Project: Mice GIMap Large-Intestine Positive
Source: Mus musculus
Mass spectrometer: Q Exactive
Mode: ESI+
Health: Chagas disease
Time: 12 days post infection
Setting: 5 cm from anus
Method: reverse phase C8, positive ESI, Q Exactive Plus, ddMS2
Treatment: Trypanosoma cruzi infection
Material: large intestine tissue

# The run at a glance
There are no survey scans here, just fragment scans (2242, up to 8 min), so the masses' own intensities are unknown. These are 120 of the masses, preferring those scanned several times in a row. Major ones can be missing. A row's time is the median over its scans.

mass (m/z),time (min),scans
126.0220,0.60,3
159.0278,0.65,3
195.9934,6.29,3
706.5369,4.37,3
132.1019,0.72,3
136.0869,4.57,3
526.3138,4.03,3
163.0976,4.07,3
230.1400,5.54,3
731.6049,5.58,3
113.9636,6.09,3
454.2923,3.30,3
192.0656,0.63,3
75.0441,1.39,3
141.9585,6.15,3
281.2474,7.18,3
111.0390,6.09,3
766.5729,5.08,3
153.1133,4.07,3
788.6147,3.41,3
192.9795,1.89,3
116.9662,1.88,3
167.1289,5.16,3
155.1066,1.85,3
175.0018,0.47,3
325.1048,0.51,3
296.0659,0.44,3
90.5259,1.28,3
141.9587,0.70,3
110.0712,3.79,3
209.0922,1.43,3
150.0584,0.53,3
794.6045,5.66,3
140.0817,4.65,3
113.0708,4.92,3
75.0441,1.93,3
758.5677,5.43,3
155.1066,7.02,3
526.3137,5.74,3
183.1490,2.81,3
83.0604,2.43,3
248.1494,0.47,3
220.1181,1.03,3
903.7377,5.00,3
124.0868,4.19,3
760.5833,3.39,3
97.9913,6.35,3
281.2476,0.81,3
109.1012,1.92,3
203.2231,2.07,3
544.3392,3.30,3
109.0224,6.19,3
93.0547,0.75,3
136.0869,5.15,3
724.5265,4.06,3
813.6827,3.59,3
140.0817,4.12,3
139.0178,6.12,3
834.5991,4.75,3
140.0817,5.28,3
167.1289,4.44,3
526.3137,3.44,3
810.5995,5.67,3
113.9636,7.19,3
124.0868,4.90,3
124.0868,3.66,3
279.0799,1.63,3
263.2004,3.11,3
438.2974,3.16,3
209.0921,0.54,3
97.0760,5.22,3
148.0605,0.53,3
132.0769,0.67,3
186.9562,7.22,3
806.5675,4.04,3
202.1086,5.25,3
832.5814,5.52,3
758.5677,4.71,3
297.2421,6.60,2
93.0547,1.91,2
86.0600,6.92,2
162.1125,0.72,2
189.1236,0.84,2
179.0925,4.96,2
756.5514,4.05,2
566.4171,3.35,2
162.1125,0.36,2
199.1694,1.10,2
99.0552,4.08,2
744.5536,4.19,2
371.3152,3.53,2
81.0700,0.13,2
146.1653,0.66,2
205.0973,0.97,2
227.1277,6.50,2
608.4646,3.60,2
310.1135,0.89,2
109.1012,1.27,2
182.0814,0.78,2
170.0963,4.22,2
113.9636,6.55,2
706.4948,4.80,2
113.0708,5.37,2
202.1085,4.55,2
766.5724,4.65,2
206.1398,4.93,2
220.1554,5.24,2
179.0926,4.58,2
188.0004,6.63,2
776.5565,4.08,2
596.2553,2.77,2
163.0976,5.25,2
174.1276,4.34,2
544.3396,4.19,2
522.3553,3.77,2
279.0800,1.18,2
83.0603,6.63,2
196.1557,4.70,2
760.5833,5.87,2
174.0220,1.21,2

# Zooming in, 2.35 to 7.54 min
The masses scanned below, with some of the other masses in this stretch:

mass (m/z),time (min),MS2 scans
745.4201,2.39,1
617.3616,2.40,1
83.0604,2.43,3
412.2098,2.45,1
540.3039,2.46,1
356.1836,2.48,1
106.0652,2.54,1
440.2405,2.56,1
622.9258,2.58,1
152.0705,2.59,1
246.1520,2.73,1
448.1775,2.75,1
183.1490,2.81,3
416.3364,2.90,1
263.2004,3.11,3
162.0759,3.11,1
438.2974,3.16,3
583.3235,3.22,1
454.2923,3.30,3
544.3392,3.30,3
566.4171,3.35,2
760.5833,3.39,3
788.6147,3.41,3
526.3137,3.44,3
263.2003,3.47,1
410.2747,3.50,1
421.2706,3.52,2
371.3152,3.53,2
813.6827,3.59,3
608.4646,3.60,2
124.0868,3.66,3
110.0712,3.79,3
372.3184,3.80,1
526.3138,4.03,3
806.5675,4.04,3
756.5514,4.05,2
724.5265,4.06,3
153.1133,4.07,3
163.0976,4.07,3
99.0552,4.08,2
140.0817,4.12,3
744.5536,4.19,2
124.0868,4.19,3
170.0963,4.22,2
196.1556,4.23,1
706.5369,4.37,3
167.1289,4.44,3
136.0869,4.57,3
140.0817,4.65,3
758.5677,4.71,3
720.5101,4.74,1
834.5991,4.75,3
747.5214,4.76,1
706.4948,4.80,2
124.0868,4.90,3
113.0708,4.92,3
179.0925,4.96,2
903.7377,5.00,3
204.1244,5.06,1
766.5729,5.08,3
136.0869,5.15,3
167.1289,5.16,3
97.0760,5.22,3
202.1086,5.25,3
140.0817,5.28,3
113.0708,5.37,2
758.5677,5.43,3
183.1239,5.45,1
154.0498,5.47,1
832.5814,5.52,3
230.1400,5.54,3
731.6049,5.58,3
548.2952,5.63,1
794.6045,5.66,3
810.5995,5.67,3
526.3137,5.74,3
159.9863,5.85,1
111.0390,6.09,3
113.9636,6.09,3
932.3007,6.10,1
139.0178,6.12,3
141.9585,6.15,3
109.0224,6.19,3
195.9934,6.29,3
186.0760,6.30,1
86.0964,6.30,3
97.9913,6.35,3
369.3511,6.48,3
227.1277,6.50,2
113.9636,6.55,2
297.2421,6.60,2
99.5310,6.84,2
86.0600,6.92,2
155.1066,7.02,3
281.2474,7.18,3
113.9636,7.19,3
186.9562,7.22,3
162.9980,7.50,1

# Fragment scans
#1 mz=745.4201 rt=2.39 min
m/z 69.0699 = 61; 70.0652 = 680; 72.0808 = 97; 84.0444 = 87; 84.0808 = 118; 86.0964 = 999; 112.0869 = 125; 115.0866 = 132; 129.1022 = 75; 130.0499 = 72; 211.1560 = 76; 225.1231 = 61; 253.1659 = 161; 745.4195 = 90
Tentative composition C31H57N10O11+. Confidence 0.57.
Annotated peaks:
- 69.0699 C5H9+
- 70.0652 C4H8N+
- 72.0808 C4H10N+
- 84.0444 C4H6NO+
- 84.0808 C5H10N+
- 86.0964 C5H12N+
- 112.0869 C5H10N3+
- 115.0866 C5H11N2O+
- 129.1022 C6H13N2O+
- 130.0499 C5H8NO3+
- 211.1560 C10H19N4O+
- 225.1231 C11H17N2O3+
- 253.1659 C12H21N4O2+
- 745.4195 C31H57N10O11+ (precursor)

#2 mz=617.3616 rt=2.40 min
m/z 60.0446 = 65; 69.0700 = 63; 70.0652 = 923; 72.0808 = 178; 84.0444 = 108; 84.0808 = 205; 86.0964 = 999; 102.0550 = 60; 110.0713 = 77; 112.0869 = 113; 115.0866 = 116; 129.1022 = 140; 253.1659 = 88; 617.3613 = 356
C26H49N8O9+; most likely C26H48N8O9 as [M+H]+. No structure assigned. Confidence 0.75.
Annotated peaks:
- 60.0446 C2H6NO+
- 69.0700 C5H9+
- 70.0652 C4H8N+
- 72.0808 C4H10N+
- 84.0444 C4H6NO+
- 84.0808 C5H10N+
- 86.0964 C5H12N+
- 102.0550 C4H8NO2+
- 110.0713 C5H8N3+
- 112.0869 C5H10N3+
- 115.0866 C5H11N2O+
- 129.1022 C6H13N2O+
- 253.1659 C12H21N4O2+
- 617.3613 C26H49N8O9+ (precursor)

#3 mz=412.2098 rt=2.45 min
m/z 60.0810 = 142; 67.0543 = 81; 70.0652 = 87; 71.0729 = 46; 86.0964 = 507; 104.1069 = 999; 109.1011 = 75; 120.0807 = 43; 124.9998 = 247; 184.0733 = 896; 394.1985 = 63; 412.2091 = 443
A weak lead: LPC 9:1;O, C17H34NO8P, [M+H]+. Confidence 0.76.
Annotated peaks:
- 60.0810 C3H10N+
- 67.0543 C5H7+
- 70.0652 C4H8N+
- 86.0964 C5H12N+
- 104.1069 C5H14NO+
- 109.1011 C8H13+
- 120.0807 C8H10N+
- 124.9998 C2H6O4P+
- 184.0733 C5H15NO4P+
- 394.1985 C17H33NO7P+ (H2O lost)
- 412.2091 C17H35NO8P+ (precursor)

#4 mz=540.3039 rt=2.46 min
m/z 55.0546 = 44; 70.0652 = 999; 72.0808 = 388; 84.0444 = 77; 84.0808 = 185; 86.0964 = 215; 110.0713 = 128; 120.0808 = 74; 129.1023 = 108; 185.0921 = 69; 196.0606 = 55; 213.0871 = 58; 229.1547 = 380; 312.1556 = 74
By mass alone: 129.1023 C6H13N2O+, 120.0808 C8H10N+, 110.0713 C5H8N3+, 86.0964 C5H12N+, 84.0808 C5H10N+, 84.0444 C4H6NO+, 72.0808 C4H10N+, 70.0652 C4H8N+.

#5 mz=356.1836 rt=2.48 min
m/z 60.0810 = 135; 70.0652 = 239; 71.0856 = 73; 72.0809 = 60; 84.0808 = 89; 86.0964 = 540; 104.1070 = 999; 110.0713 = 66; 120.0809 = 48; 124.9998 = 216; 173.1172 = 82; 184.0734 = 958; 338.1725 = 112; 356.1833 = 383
Likely the lipid LPC 6:0 (C14H30NO7P, [M+H]+). Confidence 0.71.
Annotated peaks:
- 60.0810 C3H10N+
- 70.0652 C4H8N+
- 71.0856 C5H11+
- 72.0809 C4H10N+
- 84.0808 C5H10N+
- 86.0964 C5H12N+
- 104.1070 C5H14NO+
- 120.0809 C8H10N+
- 124.9998 C2H6O4P+
- 173.1172 C9H17O3+ (C5H14NO4P lost)
- 184.0734 C5H15NO4P+ (C9H16O3 lost)
- 338.1725 C14H29NO6P+ (H2O lost)
- 356.1833 C14H31NO7P+ (precursor)

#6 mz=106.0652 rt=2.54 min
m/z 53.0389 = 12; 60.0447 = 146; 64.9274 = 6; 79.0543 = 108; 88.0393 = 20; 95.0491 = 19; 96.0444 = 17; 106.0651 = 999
Tentative composition C7H8N+.

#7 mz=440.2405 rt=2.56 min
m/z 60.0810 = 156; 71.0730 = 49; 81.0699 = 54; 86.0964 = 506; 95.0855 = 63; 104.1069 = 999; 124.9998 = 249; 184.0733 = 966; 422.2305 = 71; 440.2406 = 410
A weak lead: PC 11:0, C19H38NO8P, [M+H]+. Confidence 0.95.
Annotated peaks:
- 60.0810 C3H10N+
- 81.0699 C6H9+
- 86.0964 C5H12N+
- 95.0855 C7H11+
- 104.1069 C5H14NO+
- 124.9998 C2H6O4P+
- 184.0733 C5H15NO4P+
- 422.2305 C19H37NO7P+ (H2O lost)
- 440.2406 C19H39NO8P+ (precursor)

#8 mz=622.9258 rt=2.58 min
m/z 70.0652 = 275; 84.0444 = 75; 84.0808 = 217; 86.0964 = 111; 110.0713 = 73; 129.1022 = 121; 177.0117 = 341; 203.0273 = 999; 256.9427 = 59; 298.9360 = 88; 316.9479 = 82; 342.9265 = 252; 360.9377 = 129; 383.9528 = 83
By mass alone: 129.1022 C6H13N2O+, 110.0713 C5H8N3+, 86.0964 C5H12N+, 84.0808 C5H10N+, 84.0444 C4H6NO+, 70.0652 C4H8N+.

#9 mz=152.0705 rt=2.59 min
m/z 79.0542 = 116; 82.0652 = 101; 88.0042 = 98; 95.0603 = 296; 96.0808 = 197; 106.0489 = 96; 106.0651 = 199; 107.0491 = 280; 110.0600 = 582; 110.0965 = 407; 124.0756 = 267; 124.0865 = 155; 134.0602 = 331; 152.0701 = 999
C8H10NO2+; most likely C8H9NO2 as [M+H]+. No structure assigned. Confidence 0.72.
Annotated peaks:
- 79.0542 C6H7+ (C2H3NO2 lost)
- 82.0652 C5H8N+ (C3H2O2 lost)
- 96.0808 C6H10N+ (C2O2 lost)
- 106.0651 C7H8N+ (CH2O2 lost)
- 107.0491 C7H7O+ (CH3NO lost)
- 110.0600 C6H8NO+ (C2H2O lost)
- 124.0756 C7H10NO+ (CO lost)
- 134.0602 C8H8NO+ (H2O lost)
- 152.0701 C8H10NO2+ (precursor)

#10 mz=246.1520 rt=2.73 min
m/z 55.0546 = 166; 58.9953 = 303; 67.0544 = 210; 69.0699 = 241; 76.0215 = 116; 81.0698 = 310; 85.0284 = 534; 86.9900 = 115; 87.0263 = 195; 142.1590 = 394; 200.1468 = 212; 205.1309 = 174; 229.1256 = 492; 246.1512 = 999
Tentatively 2-octyl-1,3-thiazolidine-4-carboxylic acid, CCCCCCCCC1NC(C(=O)O)CS1 (C12H23NO2S, [M+H]+). Confidence 0.62. Likely class: Carboxylic acids and derivatives.
Annotated peaks:
- 55.0546 C4H7+ (C8H17NO2S lost)
- 58.9953 C2H3S+ (C10H21NO2 lost)
- 67.0544 C5H7+ (C7H17NO2S lost)
- 69.0699 C5H9+ (C7H15NO2S lost)
- 76.0215 C2H6NS+ (C10H18O2 lost)
- 81.0698 C6H9+ (C6H15NO2S lost)
- 85.0284 C4H5O2+ (C8H19NS lost)
- 86.9900 C3H3OS+ (C9H21NO lost)
- 87.0263 C4H7S+ (C8H17NO2 lost)
- 142.1590 C9H20N+ (C3H4O2S lost)
- 200.1468 C11H22NS+ (CH2O2 lost)
- 229.1256 C12H21O2S+ (NH3 lost)
- 246.1512 C12H24NO2S+ (precursor)
Ranked candidates for C12H23NO2S [M+H]+:
- 2-octyl-1,3-thiazolidine-4-carboxylic acid, CCCCCCCCC1NC(C(=O)O)CS1: 0.62
- other: 0.38

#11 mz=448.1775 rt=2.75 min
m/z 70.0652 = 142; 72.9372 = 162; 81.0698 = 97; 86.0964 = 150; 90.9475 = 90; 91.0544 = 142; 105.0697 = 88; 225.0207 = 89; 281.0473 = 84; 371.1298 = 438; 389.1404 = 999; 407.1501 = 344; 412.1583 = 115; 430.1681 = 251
Mass differences fit H2O to 430.1681. By mass alone: 105.0697 C8H9+, 91.0544 C7H7+, 86.0964 C5H12N+, 81.0698 C6H9+, 70.0652 C4H8N+.

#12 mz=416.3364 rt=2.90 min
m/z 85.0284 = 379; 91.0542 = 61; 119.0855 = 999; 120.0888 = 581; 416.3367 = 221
Tentative composition C23H46NO5+. This ion alone may not settle the call. Confidence 0.66.
Annotated peaks:
- 85.0284 C4H5O2+
- 91.0542 C7H7+
- 119.0855 C9H11+
- 416.3367 C23H46NO5+ (precursor)

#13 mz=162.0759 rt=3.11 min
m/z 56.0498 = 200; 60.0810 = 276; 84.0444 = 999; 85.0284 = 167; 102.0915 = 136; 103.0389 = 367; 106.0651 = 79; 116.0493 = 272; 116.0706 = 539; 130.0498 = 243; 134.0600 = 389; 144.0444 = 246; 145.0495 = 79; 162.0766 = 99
Tentatively Glutamic acid gamma methyl ester, COC(=O)CCC(N)C(=O)O (C6H11NO4, [M+H]+). Confidence 0.64. Likely class: Carboxylic acids and derivatives.
Annotated peaks:
- 56.0498 C3H6N+ (C3H6O4 lost)
- 60.0810 C3H10N+ (C3H2O4 lost)
- 84.0444 C4H6NO+ (C2H6O3 lost)
- 85.0284 C4H5O2+ (C2H7NO2 lost)
- 103.0389 C4H7O3+ (C2H5NO lost)
- 116.0706 C5H10NO2+ (CH2O2 lost)
- 130.0498 C5H8NO3+ (CH4O lost)
- 162.0766 C6H12NO4+ (precursor)
Ranked candidates for C6H11NO4 [M+H]+:
- Glutamic acid gamma methyl ester, COC(=O)CCC(N)C(=O)O: 0.64
- other: 0.36

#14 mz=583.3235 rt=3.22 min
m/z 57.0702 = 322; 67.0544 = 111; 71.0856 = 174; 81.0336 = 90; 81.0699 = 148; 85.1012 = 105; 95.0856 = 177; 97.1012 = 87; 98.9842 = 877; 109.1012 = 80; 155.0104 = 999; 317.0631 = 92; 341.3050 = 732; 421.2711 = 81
Likely the lipid LPI 18:0 (C27H53O12P, [M+H-H2O]+). Confidence 0.85.
Annotated peaks:
- 57.0702 C4H9+
- 67.0544 C5H7+
- 71.0856 C5H11+
- 81.0336 C5H5O+
- 81.0699 C6H9+
- 85.1012 C6H13+
- 95.0856 C7H11+
- 97.1012 C7H13+
- 98.9842 H4O4P+
- 109.1012 C8H13+
- 155.0104 C3H8O5P+
- 317.0631 C9H18O10P+
- 341.3050 C21H41O3+
- 421.2711 C21H42O6P+ (C6H10O5 lost)

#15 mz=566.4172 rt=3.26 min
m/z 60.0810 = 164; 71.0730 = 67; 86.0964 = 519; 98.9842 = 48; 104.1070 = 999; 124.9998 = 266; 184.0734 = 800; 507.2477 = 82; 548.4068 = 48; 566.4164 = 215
Likely the lipid LPC 21:0 (C29H60NO7P, [M+H]+). Confidence 0.89.
Annotated peaks:
- 60.0810 C3H10N+
- 86.0964 C5H12N+
- 98.9842 H4O4P+
- 104.1070 C5H14NO+
- 124.9998 C2H6O4P+
- 184.0734 C5H15NO4P+
- 548.4068 C29H59NO6P+ (H2O lost)
- 566.4164 C29H61NO7P+ (precursor)

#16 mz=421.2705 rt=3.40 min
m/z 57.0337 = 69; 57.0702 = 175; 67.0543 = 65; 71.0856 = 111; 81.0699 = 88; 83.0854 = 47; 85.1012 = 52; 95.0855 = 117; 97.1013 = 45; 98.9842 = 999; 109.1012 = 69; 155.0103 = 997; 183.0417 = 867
Tentative composition C21H42O6P+. Confidence 0.58.
Annotated peaks:
- 57.0337 C3H5O+
- 57.0702 C4H9+
- 67.0543 C5H7+
- 71.0856 C5H11+
- 81.0699 C6H9+
- 83.0854 C6H11+
- 85.1012 C6H13+
- 95.0855 C7H11+
- 97.1013 C7H13+
- 98.9842 H4O4P+
- 109.1012 C8H13+
- 155.0103 C3H8O5P+
- 183.0417 C5H12O5P+

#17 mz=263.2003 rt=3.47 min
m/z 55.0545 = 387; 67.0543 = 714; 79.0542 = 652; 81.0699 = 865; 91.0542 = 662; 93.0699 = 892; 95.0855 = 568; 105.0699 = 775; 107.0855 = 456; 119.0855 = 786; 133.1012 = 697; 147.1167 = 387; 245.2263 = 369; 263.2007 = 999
A weak lead: FA 17:3;O, C17H28O3, [M+H-H2O]+. Confidence 0.68.
Annotated peaks:
- 55.0545 C4H7+
- 67.0543 C5H7+ (C12H20O2 lost)
- 79.0542 C6H7+ (C11H20O2 lost)
- 81.0699 C6H9+ (C11H18O2 lost)
- 91.0542 C7H7+ (C10H20O2 lost)
- 93.0699 C7H9+ (C10H18O2 lost)
- 95.0855 C7H11+ (C10H16O2 lost)
- 105.0699 C8H9+ (C9H18O2 lost)
- 107.0855 C8H11+ (C9H16O2 lost)
- 119.0855 C9H11+ (C8H16O2 lost)
- 133.1012 C10H13+ (C7H14O2 lost)
- 147.1167 C11H15+ (C6H12O2 lost)
- 263.2007 C17H27O2+ (precursor)

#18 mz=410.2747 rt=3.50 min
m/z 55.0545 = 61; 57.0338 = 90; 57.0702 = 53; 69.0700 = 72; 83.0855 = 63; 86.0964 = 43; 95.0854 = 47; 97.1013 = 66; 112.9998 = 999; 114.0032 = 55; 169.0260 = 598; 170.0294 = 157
Tentative composition C20H42O6P+. The selected precursor is its M+1 isotope peak. Confidence 0.63.

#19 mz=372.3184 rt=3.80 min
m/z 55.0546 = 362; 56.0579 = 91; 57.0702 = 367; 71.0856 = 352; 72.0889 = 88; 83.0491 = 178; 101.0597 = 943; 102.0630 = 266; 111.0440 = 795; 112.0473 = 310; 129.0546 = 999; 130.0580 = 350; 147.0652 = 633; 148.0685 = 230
By mass alone: 129.0546 C6H9O3+, 111.0440 C6H7O2+, 101.0597 C5H9O2+, 83.0491 C5H7O+, 71.0856 C5H11+, 57.0702 C4H9+, 55.0546 C4H7+.

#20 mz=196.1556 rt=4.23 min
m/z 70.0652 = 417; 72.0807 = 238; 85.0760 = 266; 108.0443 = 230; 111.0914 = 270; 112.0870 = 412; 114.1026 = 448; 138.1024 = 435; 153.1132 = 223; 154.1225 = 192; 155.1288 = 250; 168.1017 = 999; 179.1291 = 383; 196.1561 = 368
Tentative composition C9H18N5+. Confidence 0.89.
Annotated peaks:
- 70.0652 C4H8N+ (C5H10N4 lost)
- 72.0807 C4H10N+ (C5H8N4 lost)
- 85.0760 C4H9N2+ (C5H9N3 lost)
- 111.0914 C6H11N2+ (C3H7N3 lost)
- 112.0870 C5H10N3+ (C4H8N2 lost)
- 114.1026 C5H12N3+ (C4H6N2 lost)
- 138.1024 C7H12N3+ (C2H6N2 lost)
- 153.1132 C7H13N4+ (C2H5N lost)
- 155.1288 C7H15N4+ (C2H3N lost)
- 179.1291 C9H15N4+ (NH3 lost)
- 196.1561 C9H18N5+ (precursor)

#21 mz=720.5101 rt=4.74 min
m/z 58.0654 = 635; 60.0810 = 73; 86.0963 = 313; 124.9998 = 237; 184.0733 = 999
By mass alone: 86.0963 C5H12N+, 60.0810 C3H10N+, 58.0654 C3H8N+.

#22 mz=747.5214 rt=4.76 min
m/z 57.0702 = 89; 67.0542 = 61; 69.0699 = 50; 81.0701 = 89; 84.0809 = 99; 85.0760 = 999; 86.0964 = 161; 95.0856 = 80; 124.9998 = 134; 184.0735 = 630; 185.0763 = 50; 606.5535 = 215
By mass alone: 95.0856 C7H11+, 86.0964 C5H12N+, 85.0760 C4H9N2+, 84.0809 C5H10N+, 81.0701 C6H9+, 69.0699 C5H9+, 67.0542 C5H7+, 57.0702 C4H9+.

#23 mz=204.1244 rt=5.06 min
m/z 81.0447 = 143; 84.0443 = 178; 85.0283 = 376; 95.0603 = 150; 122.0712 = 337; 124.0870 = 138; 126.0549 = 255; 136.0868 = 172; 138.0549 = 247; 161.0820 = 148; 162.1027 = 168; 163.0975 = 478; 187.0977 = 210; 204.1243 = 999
Tentative composition C10H14N5+. Confidence 0.80.
Annotated peaks:
- 81.0447 C4H5N2+ (C6H9N3 lost)
- 95.0603 C5H7N2+ (C5H7N3 lost)
- 122.0712 C6H8N3+ (C4H6N2 lost)
- 124.0870 C6H10N3+ (C4H4N2 lost)
- 136.0868 C7H10N3+ (C3H4N2 lost)
- 161.0820 C8H9N4+ (C2H5N lost)
- 162.1027 C9H12N3+ (CH2N2 lost)
- 163.0975 C8H11N4+ (C2H3N lost)
- 187.0977 C10H11N4+ (NH3 lost)
- 204.1243 C10H14N5+ (precursor)

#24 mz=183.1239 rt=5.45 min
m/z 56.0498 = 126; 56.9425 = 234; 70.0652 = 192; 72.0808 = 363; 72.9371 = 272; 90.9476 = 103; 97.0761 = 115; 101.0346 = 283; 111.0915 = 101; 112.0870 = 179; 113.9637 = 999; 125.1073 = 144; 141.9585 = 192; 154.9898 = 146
The ion is C8H15N4O+. This ion alone may not settle the call. Some main peaks are unassigned, so the spectrum may be mixed.

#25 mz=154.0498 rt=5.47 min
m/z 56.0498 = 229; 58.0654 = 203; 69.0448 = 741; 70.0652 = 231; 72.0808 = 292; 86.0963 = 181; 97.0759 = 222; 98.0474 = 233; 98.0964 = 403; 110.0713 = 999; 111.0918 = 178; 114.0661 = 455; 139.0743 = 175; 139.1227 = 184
Tentative composition C7H8NO3+. This spectrum alone may not be enough to confirm it. Some main peaks are unassigned, so the spectrum may be mixed.

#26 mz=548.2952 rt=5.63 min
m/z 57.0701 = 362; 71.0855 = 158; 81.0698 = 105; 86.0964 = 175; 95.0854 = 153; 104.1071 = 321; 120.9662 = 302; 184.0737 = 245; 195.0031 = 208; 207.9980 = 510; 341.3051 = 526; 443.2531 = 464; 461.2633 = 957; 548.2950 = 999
Likely the lipid LPS 18:0 (C24H48NO9P, [M+Na]+). Confidence 0.84.
Annotated peaks:
- 57.0701 C4H9+
- 71.0855 C5H11+
- 81.0698 C6H9+
- 86.0964 C5H12N+
- 95.0854 C7H11+
- 104.1071 C5H14NO+
- 195.0031 C3H9NaO6P+
- 207.9980 C3H8NNaO6P+
- 341.3051 C21H41O3+
- 443.2531 C21H41NaO6P+ (C3H7NO3 lost)
- 461.2633 C21H43NaO7P+ (C3H5NO2 lost)
- 548.2950 C24H48NNaO9P+ (precursor)

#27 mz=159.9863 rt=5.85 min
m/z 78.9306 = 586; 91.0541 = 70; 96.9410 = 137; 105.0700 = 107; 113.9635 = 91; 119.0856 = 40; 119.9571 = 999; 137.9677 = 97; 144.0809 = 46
Reads as inorganic or metal-containing ion. Confidence 0.80.

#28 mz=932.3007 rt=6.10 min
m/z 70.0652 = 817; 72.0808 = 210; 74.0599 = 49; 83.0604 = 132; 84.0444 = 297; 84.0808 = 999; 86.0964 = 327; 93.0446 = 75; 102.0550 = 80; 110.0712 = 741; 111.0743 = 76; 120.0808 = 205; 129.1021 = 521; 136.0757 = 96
By mass alone: 136.0757 C8H10NO+, 129.1021 C6H13N2O+, 120.0808 C8H10N+, 110.0712 C5H8N3+, 102.0550 C4H8NO2+, 93.0446 C5H5N2+, 86.0964 C5H12N+, 84.0808 C5H10N+, 84.0444 C4H6NO+, 83.0604 C4H7N2+, 72.0808 C4H10N+, 70.0652 C4H8N+.

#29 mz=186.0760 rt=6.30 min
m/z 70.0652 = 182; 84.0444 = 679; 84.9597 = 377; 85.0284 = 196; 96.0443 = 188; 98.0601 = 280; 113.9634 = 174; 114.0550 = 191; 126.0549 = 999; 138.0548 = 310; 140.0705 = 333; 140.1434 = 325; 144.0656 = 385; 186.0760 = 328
The ion is C8H12NO4+. Confidence 0.99.
Annotated peaks:
- 70.0652 C4H8N+ (C4H4O4 lost)
- 84.0444 C4H6NO+ (C4H6O3 lost)
- 85.0284 C4H5O2+ (C4H7NO2 lost)
- 96.0443 C5H6NO+ (C3H6O3 lost)
- 98.0601 C5H8NO+ (C3H4O3 lost)
- 114.0550 C5H8NO2+ (C3H4O2 lost)
- 126.0549 C6H8NO2+ (C2H4O2 lost)
- 138.0548 C7H8NO2+ (CH4O2 lost)
- 140.0705 C7H10NO2+ (CH2O2 lost)
- 144.0656 C6H10NO3+ (C2H2O lost)
- 186.0760 C8H12NO4+ (precursor)

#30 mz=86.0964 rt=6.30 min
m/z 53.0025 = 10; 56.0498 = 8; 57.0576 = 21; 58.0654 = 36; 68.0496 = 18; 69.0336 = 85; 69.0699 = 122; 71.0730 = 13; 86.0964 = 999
The ion is C5H12N+. May be an in-source fragment. Confidence 1.00.
Annotated peaks:
- 56.0498 C3H6N+ (C2H6 lost)
- 58.0654 C3H8N+ (C2H4 lost)
- 69.0699 C5H9+ (NH3 lost)
- 86.0964 C5H12N+ (precursor)

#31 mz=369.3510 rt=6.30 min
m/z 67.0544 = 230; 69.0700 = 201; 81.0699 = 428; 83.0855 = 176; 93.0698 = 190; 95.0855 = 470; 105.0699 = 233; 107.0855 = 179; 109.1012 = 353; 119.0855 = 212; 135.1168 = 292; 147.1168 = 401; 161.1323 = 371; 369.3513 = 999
The ion is C27H45+. Confidence 1.00. Likely class: Steroids and steroid derivatives.
Annotated peaks:
- 67.0544 C5H7+
- 69.0700 C5H9+
- 81.0699 C6H9+
- 83.0855 C6H11+
- 93.0698 C7H9+
- 95.0855 C7H11+
- 105.0699 C8H9+
- 107.0855 C8H11+
- 109.1012 C8H13+
- 119.0855 C9H11+
- 135.1168 C10H15+
- 147.1168 C11H15+
- 161.1323 C12H17+
- 369.3513 C27H45+ (precursor)

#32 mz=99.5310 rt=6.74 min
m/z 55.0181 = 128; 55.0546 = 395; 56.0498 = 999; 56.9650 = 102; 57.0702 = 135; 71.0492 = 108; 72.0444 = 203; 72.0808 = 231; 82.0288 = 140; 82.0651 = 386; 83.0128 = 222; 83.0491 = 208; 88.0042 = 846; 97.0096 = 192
No confident match or formula.

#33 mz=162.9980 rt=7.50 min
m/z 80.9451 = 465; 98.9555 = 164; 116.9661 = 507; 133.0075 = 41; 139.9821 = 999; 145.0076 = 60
Reads as inorganic or metal-containing ion. A better scan would help confirm this. Confidence 0.78.

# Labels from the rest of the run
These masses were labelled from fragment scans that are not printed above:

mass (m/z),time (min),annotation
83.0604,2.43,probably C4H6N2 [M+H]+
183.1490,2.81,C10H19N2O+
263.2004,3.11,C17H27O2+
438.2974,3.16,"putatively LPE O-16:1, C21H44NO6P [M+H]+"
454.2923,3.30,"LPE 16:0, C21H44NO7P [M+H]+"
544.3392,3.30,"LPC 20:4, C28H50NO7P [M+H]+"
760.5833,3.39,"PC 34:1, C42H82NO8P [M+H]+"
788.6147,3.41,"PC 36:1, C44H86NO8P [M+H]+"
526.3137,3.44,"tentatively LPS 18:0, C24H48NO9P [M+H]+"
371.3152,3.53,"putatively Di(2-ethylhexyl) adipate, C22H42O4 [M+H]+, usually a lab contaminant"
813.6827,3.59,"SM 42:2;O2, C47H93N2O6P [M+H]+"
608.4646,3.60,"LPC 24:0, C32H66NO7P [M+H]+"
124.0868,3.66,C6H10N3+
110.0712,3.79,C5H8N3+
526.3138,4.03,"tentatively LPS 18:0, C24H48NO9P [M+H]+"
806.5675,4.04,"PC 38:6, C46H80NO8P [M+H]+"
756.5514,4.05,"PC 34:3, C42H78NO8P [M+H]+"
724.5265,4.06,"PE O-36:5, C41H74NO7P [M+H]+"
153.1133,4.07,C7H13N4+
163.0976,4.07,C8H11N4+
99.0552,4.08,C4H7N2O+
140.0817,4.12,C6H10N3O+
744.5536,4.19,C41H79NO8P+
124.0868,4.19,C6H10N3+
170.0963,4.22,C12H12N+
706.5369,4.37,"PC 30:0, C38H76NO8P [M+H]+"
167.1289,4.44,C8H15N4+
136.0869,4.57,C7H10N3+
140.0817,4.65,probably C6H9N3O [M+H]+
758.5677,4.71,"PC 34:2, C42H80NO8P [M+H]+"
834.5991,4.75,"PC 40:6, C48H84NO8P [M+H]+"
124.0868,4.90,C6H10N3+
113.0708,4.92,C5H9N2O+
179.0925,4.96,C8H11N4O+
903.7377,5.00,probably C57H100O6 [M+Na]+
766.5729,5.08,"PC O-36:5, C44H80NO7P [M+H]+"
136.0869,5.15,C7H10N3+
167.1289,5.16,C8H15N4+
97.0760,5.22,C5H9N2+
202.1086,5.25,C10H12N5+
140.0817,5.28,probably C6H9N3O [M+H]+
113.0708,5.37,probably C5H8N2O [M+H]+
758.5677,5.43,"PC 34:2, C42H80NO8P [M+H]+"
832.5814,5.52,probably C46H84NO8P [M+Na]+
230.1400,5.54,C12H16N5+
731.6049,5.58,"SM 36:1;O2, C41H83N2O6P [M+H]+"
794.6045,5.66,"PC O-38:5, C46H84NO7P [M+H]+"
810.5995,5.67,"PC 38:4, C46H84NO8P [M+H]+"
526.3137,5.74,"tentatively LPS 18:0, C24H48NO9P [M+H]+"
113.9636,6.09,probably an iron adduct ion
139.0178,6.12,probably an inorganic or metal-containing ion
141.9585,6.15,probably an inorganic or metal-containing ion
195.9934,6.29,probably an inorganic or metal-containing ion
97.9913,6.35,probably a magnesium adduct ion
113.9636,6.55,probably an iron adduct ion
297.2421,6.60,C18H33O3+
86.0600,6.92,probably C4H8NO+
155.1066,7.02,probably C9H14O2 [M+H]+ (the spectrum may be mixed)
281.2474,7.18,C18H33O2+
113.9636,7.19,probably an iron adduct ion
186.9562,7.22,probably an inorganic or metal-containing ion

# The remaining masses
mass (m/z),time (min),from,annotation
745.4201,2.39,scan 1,tentatively C31H57N10O11+
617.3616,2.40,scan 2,probably C26H48N8O9 [M+H]+
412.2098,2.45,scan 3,"tentatively LPC 9:1;O, C17H34NO8P [M+H]+"
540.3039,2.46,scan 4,unlabelled
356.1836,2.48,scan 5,"likely LPC 6:0, C14H30NO7P [M+H]+"
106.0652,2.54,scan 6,tentatively C7H8N+
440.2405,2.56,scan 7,"tentatively PC 11:0, C19H38NO8P [M+H]+"
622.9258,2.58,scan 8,unlabelled
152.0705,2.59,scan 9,probably C8H9NO2 [M+H]+
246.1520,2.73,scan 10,"tentatively 2-octyl-1,3-thiazolidine-4-carboxylic acid, C12H23NO2S [M+H]+"
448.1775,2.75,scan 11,unlabelled
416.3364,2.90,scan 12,tentatively C23H46NO5+
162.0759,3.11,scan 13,"tentatively Glutamic acid gamma methyl ester, C6H11NO4 [M+H]+"
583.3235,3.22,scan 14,"likely LPI 18:0, C27H53O12P [M+H-H2O]+"
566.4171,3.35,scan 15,"likely LPC 21:0, C29H60NO7P [M+H]+"
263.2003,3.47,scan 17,"tentatively FA 17:3;O, C17H28O3 [M+H-H2O]+"
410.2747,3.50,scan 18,perhaps an isotope peak of C20H42O6P+
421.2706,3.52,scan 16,tentatively C21H42O6P+
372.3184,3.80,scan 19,unlabelled
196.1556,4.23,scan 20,tentatively C9H18N5+
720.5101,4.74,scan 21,unlabelled
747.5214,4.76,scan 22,unlabelled
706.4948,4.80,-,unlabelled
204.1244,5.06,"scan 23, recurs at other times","tentatively C10H14N5+ (perhaps background, or a peak's tail)"
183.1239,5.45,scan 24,probably C8H15N4O+ (the spectrum may be mixed)
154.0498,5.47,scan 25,tentatively C7H8NO3+ (the spectrum may be mixed)
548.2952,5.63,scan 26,"likely LPS 18:0, C24H48NO9P [M+Na]+"
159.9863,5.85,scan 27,probably an inorganic or metal-containing ion
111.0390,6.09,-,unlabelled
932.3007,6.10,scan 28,unlabelled
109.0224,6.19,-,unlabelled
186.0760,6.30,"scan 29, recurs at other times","C8H12NO4+ (perhaps background, or a peak's tail)"
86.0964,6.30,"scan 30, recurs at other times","C5H12N+ (perhaps background, or a peak's tail)"
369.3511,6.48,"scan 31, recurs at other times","C27H45+ (perhaps background, or a peak's tail)"
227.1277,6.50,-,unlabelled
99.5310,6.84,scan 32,unlabelled
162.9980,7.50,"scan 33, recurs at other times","probably an inorganic or metal-containing ion (perhaps background, or a peak's tail)"